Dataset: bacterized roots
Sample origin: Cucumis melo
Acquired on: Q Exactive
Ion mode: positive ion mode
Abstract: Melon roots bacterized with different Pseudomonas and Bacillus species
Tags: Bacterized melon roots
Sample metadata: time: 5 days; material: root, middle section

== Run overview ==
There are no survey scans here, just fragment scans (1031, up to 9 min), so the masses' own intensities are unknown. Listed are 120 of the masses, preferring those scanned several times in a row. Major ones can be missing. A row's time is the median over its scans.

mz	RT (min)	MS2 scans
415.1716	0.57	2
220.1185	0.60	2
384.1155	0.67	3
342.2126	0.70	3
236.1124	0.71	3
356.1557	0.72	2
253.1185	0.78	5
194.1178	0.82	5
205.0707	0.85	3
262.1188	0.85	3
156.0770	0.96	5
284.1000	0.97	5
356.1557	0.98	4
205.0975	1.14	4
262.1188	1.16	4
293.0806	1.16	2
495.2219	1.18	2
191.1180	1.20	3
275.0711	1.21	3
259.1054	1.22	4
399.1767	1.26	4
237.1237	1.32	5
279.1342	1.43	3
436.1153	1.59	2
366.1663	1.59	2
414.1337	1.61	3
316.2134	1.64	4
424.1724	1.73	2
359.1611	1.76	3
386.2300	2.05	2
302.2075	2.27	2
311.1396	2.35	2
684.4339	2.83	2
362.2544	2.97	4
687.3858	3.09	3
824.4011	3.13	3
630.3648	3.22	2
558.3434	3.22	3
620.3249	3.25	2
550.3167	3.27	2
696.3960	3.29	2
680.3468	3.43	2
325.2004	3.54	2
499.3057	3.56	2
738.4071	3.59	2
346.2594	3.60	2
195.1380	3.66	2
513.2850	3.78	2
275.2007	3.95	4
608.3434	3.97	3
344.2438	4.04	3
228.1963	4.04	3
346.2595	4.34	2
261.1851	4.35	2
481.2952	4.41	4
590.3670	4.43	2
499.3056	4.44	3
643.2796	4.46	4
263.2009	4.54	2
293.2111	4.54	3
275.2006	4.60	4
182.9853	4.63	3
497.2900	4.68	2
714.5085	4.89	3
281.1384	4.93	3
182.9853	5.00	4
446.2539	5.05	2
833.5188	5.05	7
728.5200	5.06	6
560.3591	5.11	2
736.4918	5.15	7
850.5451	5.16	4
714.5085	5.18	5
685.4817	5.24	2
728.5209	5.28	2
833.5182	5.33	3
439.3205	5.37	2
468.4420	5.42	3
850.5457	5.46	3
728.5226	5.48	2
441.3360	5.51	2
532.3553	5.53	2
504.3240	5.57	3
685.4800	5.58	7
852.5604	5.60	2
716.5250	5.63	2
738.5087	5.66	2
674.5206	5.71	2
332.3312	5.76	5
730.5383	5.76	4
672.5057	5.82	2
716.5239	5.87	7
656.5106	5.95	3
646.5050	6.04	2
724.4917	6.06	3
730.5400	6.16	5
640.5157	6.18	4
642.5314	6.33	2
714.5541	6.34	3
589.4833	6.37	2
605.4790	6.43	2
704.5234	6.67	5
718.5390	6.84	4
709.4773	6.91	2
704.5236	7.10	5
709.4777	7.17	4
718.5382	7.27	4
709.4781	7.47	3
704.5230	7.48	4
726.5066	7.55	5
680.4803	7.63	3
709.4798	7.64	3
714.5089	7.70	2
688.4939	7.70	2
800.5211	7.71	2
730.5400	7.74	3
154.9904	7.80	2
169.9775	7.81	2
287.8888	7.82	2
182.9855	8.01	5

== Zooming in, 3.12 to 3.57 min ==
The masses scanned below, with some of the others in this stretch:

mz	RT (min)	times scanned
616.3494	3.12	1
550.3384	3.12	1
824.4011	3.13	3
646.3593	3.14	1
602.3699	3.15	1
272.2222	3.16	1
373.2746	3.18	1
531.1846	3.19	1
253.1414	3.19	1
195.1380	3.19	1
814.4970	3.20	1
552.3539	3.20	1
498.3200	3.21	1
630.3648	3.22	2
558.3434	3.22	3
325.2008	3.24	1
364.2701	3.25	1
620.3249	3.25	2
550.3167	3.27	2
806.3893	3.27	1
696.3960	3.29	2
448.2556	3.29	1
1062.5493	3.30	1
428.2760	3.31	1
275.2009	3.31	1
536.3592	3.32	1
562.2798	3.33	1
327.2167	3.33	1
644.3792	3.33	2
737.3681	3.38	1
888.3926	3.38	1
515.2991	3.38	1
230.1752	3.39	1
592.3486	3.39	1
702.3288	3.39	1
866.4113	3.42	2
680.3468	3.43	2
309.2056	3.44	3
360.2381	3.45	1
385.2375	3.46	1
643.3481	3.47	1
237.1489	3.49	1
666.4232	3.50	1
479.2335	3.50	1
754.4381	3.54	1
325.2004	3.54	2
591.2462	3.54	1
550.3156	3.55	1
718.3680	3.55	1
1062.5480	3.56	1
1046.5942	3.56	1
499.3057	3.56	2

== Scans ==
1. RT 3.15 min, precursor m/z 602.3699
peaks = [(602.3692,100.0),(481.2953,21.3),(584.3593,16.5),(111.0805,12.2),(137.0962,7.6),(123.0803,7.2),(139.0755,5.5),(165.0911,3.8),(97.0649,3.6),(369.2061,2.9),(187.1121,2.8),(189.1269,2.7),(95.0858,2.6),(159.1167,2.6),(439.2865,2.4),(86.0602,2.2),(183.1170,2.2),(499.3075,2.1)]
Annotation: The ion is C34H52NO8+. (p = 0.92)

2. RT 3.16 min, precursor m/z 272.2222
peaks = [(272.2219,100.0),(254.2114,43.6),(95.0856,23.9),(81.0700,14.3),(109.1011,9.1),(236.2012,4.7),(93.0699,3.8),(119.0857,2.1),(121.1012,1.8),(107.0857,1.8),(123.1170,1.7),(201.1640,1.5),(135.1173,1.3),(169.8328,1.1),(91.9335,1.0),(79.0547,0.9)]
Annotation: Ion C15H30NO3+, likely [M+H]+ of C15H29NO3; structure open. (p = 0.93).
Candidates for C15H29NO3 [M+H]+, with the chance of each: 15-amino-15-oxopentadecanoic acid, NC(=O)CCCCCCCCCCCCCC(=O)O (in silico), p=16%; something else, p=84%

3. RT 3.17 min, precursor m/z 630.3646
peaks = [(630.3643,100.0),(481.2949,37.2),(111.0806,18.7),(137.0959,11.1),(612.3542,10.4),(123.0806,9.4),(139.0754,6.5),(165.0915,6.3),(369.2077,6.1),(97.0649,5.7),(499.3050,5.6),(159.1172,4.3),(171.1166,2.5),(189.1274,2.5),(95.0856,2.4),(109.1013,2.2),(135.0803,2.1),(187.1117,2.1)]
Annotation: Tentative composition C35H52NO9+. This ion alone may not settle the call. (p = 0.68)

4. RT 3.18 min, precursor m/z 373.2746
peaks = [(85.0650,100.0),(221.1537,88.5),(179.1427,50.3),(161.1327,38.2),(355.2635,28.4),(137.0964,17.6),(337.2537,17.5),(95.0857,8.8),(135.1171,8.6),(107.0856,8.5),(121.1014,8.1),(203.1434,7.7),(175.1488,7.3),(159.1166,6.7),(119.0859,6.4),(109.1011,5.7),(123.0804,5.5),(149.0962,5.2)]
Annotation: The ion is C24H37O3+. (p = 0.99) Class: Steroids and steroid derivatives.

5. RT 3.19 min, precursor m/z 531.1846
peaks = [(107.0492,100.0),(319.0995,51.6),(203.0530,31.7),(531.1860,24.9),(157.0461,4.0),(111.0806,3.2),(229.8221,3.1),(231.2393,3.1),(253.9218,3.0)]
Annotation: Assigned product ions: 319.0995 C11H20NaO9+, 107.0492 C7H7O+. Ion C25H32NaO11+, likely [M+Na]+ of C25H32O11; structure open. (p = 0.99)

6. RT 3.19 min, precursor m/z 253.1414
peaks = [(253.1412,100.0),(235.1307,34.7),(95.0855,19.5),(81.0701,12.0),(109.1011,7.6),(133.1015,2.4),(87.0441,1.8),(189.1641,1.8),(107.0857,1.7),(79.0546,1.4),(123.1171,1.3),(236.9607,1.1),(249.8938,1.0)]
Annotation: Neutral losses: H2O to 235.1307. Tentative composition C12H22NaO4+. (p = 0.81)

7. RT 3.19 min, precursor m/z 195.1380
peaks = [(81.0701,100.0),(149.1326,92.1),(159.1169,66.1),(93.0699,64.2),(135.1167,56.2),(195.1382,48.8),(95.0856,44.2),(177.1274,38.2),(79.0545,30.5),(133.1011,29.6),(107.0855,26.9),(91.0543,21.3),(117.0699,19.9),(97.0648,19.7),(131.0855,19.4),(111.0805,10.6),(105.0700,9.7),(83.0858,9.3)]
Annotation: The ion is C12H19O2+. May be an in-source fragment. (p = 1.00)

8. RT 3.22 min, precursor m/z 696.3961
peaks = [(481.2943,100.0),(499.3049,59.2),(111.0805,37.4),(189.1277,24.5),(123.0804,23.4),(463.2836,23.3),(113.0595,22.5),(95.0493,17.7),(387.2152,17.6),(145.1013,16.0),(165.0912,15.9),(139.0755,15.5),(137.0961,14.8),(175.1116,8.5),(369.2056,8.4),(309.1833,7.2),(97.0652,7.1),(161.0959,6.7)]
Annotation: C36H54O12, [M+NH4]+: arvenin III or an isomer (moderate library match). C1(OC2OC(CO)C(O)C(O)C2O)CC2C(=CCC3C2(C)C(=O)CC2(C)C(C(C)(O)C(=O)C=CC(C)(C)O)C(O)CC32C)C(C)(C)C1=O. Compound class: Steroids and steroid derivatives.

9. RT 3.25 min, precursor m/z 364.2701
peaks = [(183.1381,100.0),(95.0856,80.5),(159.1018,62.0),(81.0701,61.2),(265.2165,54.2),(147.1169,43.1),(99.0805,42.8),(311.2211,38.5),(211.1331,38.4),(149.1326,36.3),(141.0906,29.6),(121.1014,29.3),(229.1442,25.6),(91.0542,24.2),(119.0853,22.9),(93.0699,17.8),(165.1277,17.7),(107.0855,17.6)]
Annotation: Ion C18H38NO6+, likely [M+NH4]+ of C18H34O6; structure open. (p = 0.98)

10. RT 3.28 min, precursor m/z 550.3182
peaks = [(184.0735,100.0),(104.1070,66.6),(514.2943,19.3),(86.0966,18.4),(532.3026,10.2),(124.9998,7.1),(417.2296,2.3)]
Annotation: The ion is C26H49NO9P+. (p = 0.93) Class: Glycerophospholipids.

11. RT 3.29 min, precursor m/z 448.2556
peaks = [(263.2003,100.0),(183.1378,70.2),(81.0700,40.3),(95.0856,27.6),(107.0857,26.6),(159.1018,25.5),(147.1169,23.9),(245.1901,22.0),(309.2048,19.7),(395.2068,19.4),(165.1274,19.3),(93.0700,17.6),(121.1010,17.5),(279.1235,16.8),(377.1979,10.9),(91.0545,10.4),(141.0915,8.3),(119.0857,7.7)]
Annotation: By mass alone: 159.1018 C8H15O3+, 147.1169 C11H15+, 107.0857 C8H11+, 95.0856 C7H11+, 81.0700 C6H9+. Formula candidates: C21H38NO9+ 0.52; C22H42NO4S2+ 0.11. The first would be C21H34O9 as [M+NH4]+.

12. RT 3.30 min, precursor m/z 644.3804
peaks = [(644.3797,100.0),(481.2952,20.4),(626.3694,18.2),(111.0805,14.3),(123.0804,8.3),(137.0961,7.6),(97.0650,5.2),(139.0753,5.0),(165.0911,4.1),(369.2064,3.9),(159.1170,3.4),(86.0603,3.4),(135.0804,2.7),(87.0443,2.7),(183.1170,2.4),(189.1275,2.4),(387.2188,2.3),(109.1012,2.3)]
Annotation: Level 4: C36H54NO9+.

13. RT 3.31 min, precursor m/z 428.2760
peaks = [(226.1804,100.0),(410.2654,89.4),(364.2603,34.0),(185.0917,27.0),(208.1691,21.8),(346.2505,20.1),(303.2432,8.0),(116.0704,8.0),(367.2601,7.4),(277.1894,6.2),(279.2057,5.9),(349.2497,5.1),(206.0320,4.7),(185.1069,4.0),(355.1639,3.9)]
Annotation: Assigned product ions: 410.2654 C21H36N3O5+, 364.2603 C20H34N3O3+, 226.1804 C13H24NO2+. Tentative composition C21H38N3O6+. (p = 0.65)

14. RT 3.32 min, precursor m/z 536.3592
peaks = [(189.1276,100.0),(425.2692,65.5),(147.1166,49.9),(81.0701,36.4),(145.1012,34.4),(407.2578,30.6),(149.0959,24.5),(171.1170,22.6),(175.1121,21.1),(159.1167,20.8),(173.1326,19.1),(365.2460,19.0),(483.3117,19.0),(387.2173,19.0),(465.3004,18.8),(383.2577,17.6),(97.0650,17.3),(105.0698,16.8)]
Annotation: Ion C30H50NO7+, likely [M+NH4]+ of C30H46O7; structure open. (p = 0.97)

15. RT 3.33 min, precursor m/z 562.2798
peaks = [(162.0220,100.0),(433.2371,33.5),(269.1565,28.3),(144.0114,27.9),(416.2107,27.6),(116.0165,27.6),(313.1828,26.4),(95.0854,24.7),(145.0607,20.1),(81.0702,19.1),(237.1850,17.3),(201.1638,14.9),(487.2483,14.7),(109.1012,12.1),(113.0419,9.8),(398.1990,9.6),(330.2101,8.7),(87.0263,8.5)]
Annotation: Ion C25H44N3O9S+, likely [M+H]+ of C25H43N3O9S; structure open. (p = 0.94) Class: Carboxylic acids and derivatives.

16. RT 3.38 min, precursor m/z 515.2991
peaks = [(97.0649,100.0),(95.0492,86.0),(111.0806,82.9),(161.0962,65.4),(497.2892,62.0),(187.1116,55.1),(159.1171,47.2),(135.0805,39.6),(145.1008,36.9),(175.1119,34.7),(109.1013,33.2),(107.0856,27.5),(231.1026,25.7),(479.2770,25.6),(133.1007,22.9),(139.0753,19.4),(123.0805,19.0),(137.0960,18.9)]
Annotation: The ion is C30H43O7+. (p = 1.00) Class: Steroids and steroid derivatives.

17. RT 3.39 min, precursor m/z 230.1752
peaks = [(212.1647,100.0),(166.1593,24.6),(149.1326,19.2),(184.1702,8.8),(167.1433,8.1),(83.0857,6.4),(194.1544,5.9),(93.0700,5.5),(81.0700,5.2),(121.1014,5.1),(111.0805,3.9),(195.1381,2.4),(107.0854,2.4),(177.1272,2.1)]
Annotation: Ion C12H24NO3+, likely [M+H]+ of C12H23NO3; structure open. (p = 0.98). Class: Fatty Acyls.
Candidates for C12H23NO3 [M+H]+, with the chance of each: 12-amino-12-oxododecanoic acid, NC(=O)CCCCCCCCCCC(=O)O (in silico), p=21%; something else, p=79%

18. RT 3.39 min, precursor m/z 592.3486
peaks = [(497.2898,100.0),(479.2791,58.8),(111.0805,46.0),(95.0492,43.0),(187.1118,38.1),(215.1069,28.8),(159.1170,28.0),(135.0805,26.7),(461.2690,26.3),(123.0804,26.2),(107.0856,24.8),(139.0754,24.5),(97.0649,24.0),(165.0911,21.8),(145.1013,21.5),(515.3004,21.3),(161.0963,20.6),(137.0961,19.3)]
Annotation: Fragments: 497.2898 C30H41O6+, 479.2791 C30H39O5+. Ion C32H50NO9+, likely [M+NH4]+ of C32H46O9; structure open. (p = 0.99). Class: Steroids and steroid derivatives.
Candidates for C32H46O9 [M+NH4]+, with the chance of each: Cucurbitacin A, CC(=O)OC(C)(C)C=CC(=O)C(C)(O)C1C(O)CC2(C)C3CC=C4C(CC(O)C(=O)C4(C)C)C3(CO)C(=O)CC12C, p=43%; CC(=O)OC(C)(C)C=CC(=O)C(C)(O)C1C(O)CC2(C)C3C(O)C=C4C(CC(=O)C(O)C4(C)C)C3(C)C(=O)CC12C, p=19%; CC(=O)OC(C)(C)C(O)CC(=O)C(C)(O)C1C(O)CC2(C)C3CC=C4C(C=C(O)C(=O)C4(C)C)C3(C)C(=O)CC12C, p=5%; something else, p=33%

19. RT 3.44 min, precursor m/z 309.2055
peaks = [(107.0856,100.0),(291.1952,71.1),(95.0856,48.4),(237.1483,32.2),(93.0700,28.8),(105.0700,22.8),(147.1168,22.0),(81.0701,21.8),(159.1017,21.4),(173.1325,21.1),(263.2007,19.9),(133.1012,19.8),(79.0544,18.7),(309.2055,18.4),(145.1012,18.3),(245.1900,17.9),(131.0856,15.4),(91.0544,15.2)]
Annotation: Fragments: 291.1952 C18H27O3+, 107.0856 C8H11+, 95.0856 C7H11+, 93.0700 C7H9+. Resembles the [M+H-2H2O]+ spectrum of FA 18:2;O3 (m/z 293.2111); the precursor differs by +O. 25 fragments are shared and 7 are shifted. Ion formula C18H29O4+. The formula is firmer than the structure.

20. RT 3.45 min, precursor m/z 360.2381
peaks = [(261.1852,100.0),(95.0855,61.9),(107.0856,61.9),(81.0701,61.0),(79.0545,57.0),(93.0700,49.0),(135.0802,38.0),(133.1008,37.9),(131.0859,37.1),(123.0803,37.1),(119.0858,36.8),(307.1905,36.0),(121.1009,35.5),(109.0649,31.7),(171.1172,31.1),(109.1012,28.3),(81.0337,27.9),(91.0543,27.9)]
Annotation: Tentative composition C18H34NO6+. This ion alone may not settle the call. (p = 0.71)

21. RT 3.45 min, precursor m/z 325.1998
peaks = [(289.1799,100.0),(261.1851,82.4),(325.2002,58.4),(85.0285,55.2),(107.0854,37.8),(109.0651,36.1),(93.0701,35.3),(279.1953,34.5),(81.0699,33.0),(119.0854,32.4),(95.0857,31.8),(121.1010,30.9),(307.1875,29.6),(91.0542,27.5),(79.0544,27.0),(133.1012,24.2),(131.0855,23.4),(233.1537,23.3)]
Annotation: Peaks explained: 289.1799 C18H25O3+, 261.1851 C17H25O2+. The ion is C18H29O5+. (p = 0.98)

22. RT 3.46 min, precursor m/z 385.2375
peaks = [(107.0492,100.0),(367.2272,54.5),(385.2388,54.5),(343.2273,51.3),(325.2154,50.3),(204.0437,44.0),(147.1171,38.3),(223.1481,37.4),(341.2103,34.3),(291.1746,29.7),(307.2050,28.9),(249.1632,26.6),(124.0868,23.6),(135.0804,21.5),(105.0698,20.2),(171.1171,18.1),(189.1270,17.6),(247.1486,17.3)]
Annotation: Peaks explained: 367.2272 C24H31O3+, 343.2273 C22H31O3+, 325.2154 C22H29O2+, 107.0492 C7H7O+. Tentative composition C24H33O4+. (p = 0.73)

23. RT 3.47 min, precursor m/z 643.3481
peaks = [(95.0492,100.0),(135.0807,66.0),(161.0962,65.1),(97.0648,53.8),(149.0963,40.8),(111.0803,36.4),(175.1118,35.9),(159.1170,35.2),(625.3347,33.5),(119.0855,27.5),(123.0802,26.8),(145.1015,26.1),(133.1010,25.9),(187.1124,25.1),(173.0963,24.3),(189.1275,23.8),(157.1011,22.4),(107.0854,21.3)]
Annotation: The ion is C36H51O10+. (p = 0.94) Class: Steroids and steroid derivatives.

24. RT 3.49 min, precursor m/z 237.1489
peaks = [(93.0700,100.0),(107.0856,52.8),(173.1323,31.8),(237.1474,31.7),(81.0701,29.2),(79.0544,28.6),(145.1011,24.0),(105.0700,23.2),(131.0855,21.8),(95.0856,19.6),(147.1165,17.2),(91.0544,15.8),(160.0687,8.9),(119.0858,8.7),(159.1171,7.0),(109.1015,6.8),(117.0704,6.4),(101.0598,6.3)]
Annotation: The ion is C14H21O3+. (p = 1.00)

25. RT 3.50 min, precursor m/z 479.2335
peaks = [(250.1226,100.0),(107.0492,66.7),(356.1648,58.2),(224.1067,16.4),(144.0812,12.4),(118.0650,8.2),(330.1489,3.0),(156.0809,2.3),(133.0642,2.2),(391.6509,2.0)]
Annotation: Ion C31H31N2O3+, likely [M+H]+ of C31H30N2O3; structure open. (p = 0.94) Class: Indoles and derivatives.

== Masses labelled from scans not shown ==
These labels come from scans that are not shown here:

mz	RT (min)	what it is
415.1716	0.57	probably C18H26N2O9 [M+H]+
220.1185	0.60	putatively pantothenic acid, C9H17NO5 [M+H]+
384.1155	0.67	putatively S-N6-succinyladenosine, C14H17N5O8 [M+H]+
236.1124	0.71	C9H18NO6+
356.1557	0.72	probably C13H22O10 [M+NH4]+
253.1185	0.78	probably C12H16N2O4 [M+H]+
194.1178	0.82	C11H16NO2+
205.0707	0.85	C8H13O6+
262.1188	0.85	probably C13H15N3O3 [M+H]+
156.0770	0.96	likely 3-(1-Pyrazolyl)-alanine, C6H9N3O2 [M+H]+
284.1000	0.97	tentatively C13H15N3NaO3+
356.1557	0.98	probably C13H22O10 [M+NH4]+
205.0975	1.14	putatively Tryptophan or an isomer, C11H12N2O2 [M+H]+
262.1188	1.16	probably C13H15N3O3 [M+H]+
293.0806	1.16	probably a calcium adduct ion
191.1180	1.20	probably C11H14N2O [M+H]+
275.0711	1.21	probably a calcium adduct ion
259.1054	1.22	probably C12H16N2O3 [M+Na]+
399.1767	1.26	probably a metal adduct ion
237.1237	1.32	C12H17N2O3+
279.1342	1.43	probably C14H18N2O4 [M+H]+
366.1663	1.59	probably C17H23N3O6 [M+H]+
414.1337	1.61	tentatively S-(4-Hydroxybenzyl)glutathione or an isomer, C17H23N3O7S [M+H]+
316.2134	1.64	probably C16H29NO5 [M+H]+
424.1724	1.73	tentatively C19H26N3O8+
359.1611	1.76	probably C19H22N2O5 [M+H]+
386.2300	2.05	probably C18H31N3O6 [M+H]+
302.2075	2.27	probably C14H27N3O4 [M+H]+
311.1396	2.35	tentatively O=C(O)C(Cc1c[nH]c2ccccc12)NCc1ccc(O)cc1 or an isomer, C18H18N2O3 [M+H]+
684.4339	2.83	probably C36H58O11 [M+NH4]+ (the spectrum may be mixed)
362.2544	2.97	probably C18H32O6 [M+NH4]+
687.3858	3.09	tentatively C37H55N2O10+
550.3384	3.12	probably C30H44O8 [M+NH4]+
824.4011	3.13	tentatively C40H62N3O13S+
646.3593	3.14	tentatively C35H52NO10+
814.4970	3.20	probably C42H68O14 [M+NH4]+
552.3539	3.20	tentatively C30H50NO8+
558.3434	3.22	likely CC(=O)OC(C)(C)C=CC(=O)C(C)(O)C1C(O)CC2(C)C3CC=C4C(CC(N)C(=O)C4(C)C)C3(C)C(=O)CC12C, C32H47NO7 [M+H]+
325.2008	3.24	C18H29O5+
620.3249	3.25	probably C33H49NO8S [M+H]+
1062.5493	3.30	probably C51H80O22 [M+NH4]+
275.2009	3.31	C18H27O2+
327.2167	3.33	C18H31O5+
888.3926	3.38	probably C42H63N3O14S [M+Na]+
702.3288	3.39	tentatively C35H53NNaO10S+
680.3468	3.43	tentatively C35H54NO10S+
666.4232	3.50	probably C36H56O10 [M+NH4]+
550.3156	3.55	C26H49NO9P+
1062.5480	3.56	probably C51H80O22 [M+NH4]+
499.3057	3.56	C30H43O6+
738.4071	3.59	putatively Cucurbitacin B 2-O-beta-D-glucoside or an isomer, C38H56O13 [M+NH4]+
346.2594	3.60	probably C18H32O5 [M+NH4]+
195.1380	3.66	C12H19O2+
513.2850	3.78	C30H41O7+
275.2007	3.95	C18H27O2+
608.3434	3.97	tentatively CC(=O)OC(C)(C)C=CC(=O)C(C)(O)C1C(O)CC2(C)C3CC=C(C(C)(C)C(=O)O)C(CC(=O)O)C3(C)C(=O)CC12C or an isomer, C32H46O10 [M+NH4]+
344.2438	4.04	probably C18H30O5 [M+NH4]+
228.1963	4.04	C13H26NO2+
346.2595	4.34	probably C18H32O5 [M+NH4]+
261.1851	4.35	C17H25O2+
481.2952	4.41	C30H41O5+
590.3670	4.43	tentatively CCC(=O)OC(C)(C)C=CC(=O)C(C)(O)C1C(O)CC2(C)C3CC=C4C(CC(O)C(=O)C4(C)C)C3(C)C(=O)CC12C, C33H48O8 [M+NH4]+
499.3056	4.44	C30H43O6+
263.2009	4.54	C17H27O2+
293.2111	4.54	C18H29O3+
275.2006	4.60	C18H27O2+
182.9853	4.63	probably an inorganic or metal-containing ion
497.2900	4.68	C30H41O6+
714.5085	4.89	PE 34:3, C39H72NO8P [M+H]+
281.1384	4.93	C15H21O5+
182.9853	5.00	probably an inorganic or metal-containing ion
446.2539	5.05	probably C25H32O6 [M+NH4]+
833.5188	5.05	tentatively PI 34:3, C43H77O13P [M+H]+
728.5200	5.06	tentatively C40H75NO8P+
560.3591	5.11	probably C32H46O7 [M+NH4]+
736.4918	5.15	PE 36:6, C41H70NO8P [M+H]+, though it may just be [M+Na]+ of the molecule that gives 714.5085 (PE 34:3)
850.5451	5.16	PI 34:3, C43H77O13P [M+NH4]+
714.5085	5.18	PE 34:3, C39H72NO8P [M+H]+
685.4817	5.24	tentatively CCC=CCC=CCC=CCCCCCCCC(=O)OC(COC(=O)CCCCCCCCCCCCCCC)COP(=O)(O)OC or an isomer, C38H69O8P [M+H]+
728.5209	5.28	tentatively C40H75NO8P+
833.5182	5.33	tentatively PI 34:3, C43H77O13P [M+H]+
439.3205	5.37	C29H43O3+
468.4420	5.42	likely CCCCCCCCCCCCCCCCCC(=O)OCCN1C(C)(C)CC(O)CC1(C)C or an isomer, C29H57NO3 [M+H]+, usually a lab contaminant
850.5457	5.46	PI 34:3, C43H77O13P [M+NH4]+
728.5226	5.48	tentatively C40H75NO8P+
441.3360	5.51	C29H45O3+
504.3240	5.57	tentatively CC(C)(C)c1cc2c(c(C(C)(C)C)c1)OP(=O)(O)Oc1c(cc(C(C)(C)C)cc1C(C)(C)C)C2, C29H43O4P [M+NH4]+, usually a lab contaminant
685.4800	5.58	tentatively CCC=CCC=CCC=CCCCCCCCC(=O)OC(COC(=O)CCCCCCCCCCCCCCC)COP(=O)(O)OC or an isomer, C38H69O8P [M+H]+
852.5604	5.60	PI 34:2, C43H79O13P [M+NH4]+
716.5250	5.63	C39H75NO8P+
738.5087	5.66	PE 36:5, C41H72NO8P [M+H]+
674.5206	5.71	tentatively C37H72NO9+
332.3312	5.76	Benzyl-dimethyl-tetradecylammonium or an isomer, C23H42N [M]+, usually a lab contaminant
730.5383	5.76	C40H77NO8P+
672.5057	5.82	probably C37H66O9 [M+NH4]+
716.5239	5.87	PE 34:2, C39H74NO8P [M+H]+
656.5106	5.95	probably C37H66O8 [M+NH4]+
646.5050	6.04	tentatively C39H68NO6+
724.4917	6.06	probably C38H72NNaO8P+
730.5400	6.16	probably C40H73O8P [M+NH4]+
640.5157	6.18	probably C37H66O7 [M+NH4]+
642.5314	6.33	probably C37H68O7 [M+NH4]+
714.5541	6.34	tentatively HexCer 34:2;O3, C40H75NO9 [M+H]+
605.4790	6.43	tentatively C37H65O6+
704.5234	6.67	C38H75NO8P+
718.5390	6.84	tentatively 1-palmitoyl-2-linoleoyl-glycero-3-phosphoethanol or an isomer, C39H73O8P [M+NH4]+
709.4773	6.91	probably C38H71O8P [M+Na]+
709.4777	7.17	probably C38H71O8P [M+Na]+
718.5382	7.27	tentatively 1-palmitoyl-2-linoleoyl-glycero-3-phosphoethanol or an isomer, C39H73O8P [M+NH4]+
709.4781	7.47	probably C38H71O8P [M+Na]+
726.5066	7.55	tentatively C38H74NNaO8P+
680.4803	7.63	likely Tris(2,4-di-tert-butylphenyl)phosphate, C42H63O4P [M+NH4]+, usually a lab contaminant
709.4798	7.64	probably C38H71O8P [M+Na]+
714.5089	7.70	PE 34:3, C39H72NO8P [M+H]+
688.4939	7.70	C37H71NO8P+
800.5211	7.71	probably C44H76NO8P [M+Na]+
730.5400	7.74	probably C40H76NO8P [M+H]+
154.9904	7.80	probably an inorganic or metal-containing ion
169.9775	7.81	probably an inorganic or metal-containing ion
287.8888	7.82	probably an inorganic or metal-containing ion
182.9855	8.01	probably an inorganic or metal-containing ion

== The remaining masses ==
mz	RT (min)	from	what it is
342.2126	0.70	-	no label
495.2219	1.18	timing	probably [2M+Na]+ of the molecule that gives 259.1054 (C12H16N2O3)
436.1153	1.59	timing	probably [M+Na]+ of the molecule that gives 414.1337 (tentatively S-(4-Hydroxybenzyl)glutathione or an isomer)
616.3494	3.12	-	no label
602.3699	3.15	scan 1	C34H52NO8+
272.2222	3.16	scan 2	probably C15H29NO3 [M+H]+
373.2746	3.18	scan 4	C24H37O3+
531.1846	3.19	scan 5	probably C25H32O11 [M+Na]+
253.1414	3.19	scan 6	tentatively C12H22NaO4+
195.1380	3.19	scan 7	C12H19O2+
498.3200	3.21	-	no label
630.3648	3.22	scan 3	tentatively C35H52NO9+
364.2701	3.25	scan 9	probably C18H34O6 [M+NH4]+
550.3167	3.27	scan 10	C26H49NO9P+
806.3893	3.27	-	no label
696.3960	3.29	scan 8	tentatively arvenin III or an isomer, C36H54O12 [M+NH4]+
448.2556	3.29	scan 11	no label
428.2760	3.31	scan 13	tentatively C21H38N3O6+
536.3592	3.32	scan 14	probably C30H46O7 [M+NH4]+
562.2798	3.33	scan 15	probably C25H43N3O9S [M+H]+
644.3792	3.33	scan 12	C36H54NO9+
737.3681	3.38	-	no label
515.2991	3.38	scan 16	C30H43O7+
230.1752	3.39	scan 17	probably C12H23NO3 [M+H]+
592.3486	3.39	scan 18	probably C32H46O9 [M+NH4]+
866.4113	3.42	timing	probably [M+H]+ of the molecule that gives 888.3926 (C42H63N3O14S)
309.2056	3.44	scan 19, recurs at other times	C18H29O4+ (perhaps background, or a peak's tail)
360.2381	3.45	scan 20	tentatively C18H34NO6+
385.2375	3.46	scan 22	tentatively C24H33O4+
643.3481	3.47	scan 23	C36H51O10+
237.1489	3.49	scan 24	C14H21O3+
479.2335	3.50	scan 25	probably C31H30N2O3 [M+H]+
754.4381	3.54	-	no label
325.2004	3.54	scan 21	C18H29O5+
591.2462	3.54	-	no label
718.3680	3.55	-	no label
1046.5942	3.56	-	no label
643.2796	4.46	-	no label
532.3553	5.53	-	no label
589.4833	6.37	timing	probably [M+H-2H2O]+ of the molecule that gives 642.5314 (C37H68O7)
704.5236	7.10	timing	probably [M+NH4]+ of the molecule that gives 709.4777 (C38H71O8P)
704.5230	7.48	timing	probably [M+NH4]+ of the molecule that gives 709.4781 (C38H71O8P)

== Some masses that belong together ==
- At 1.22 min, 2 masses probably come from one molecule, C12H16N2O3: 259.1054 [M+Na]+ and 495.2219 [2M+Na]+.
- At 1.61 min, 2 masses probably come from one molecule, tentatively S-(4-Hydroxybenzyl)glutathione or an isomer (C17H23N3O7S): 414.1337 [M+H]+ and 436.1153 [M+Na]+.
- At 3.38 min, 2 masses probably come from one molecule, C42H63N3O14S: 888.3926 [M+Na]+ and 866.4113 [M+H]+.
- At 6.33 min, 2 masses probably come from one molecule, C37H68O7: 642.5314 [M+NH4]+ and 589.4833 [M+H-2H2O]+.
- At 7.17 min, 2 masses probably come from one molecule, C38H71O8P: 709.4777 [M+Na]+ and 704.5236 [M+NH4]+.
- At 7.47 min, 2 masses probably come from one molecule, C38H71O8P: 709.4781 [M+Na]+ and 704.5230 [M+NH4]+.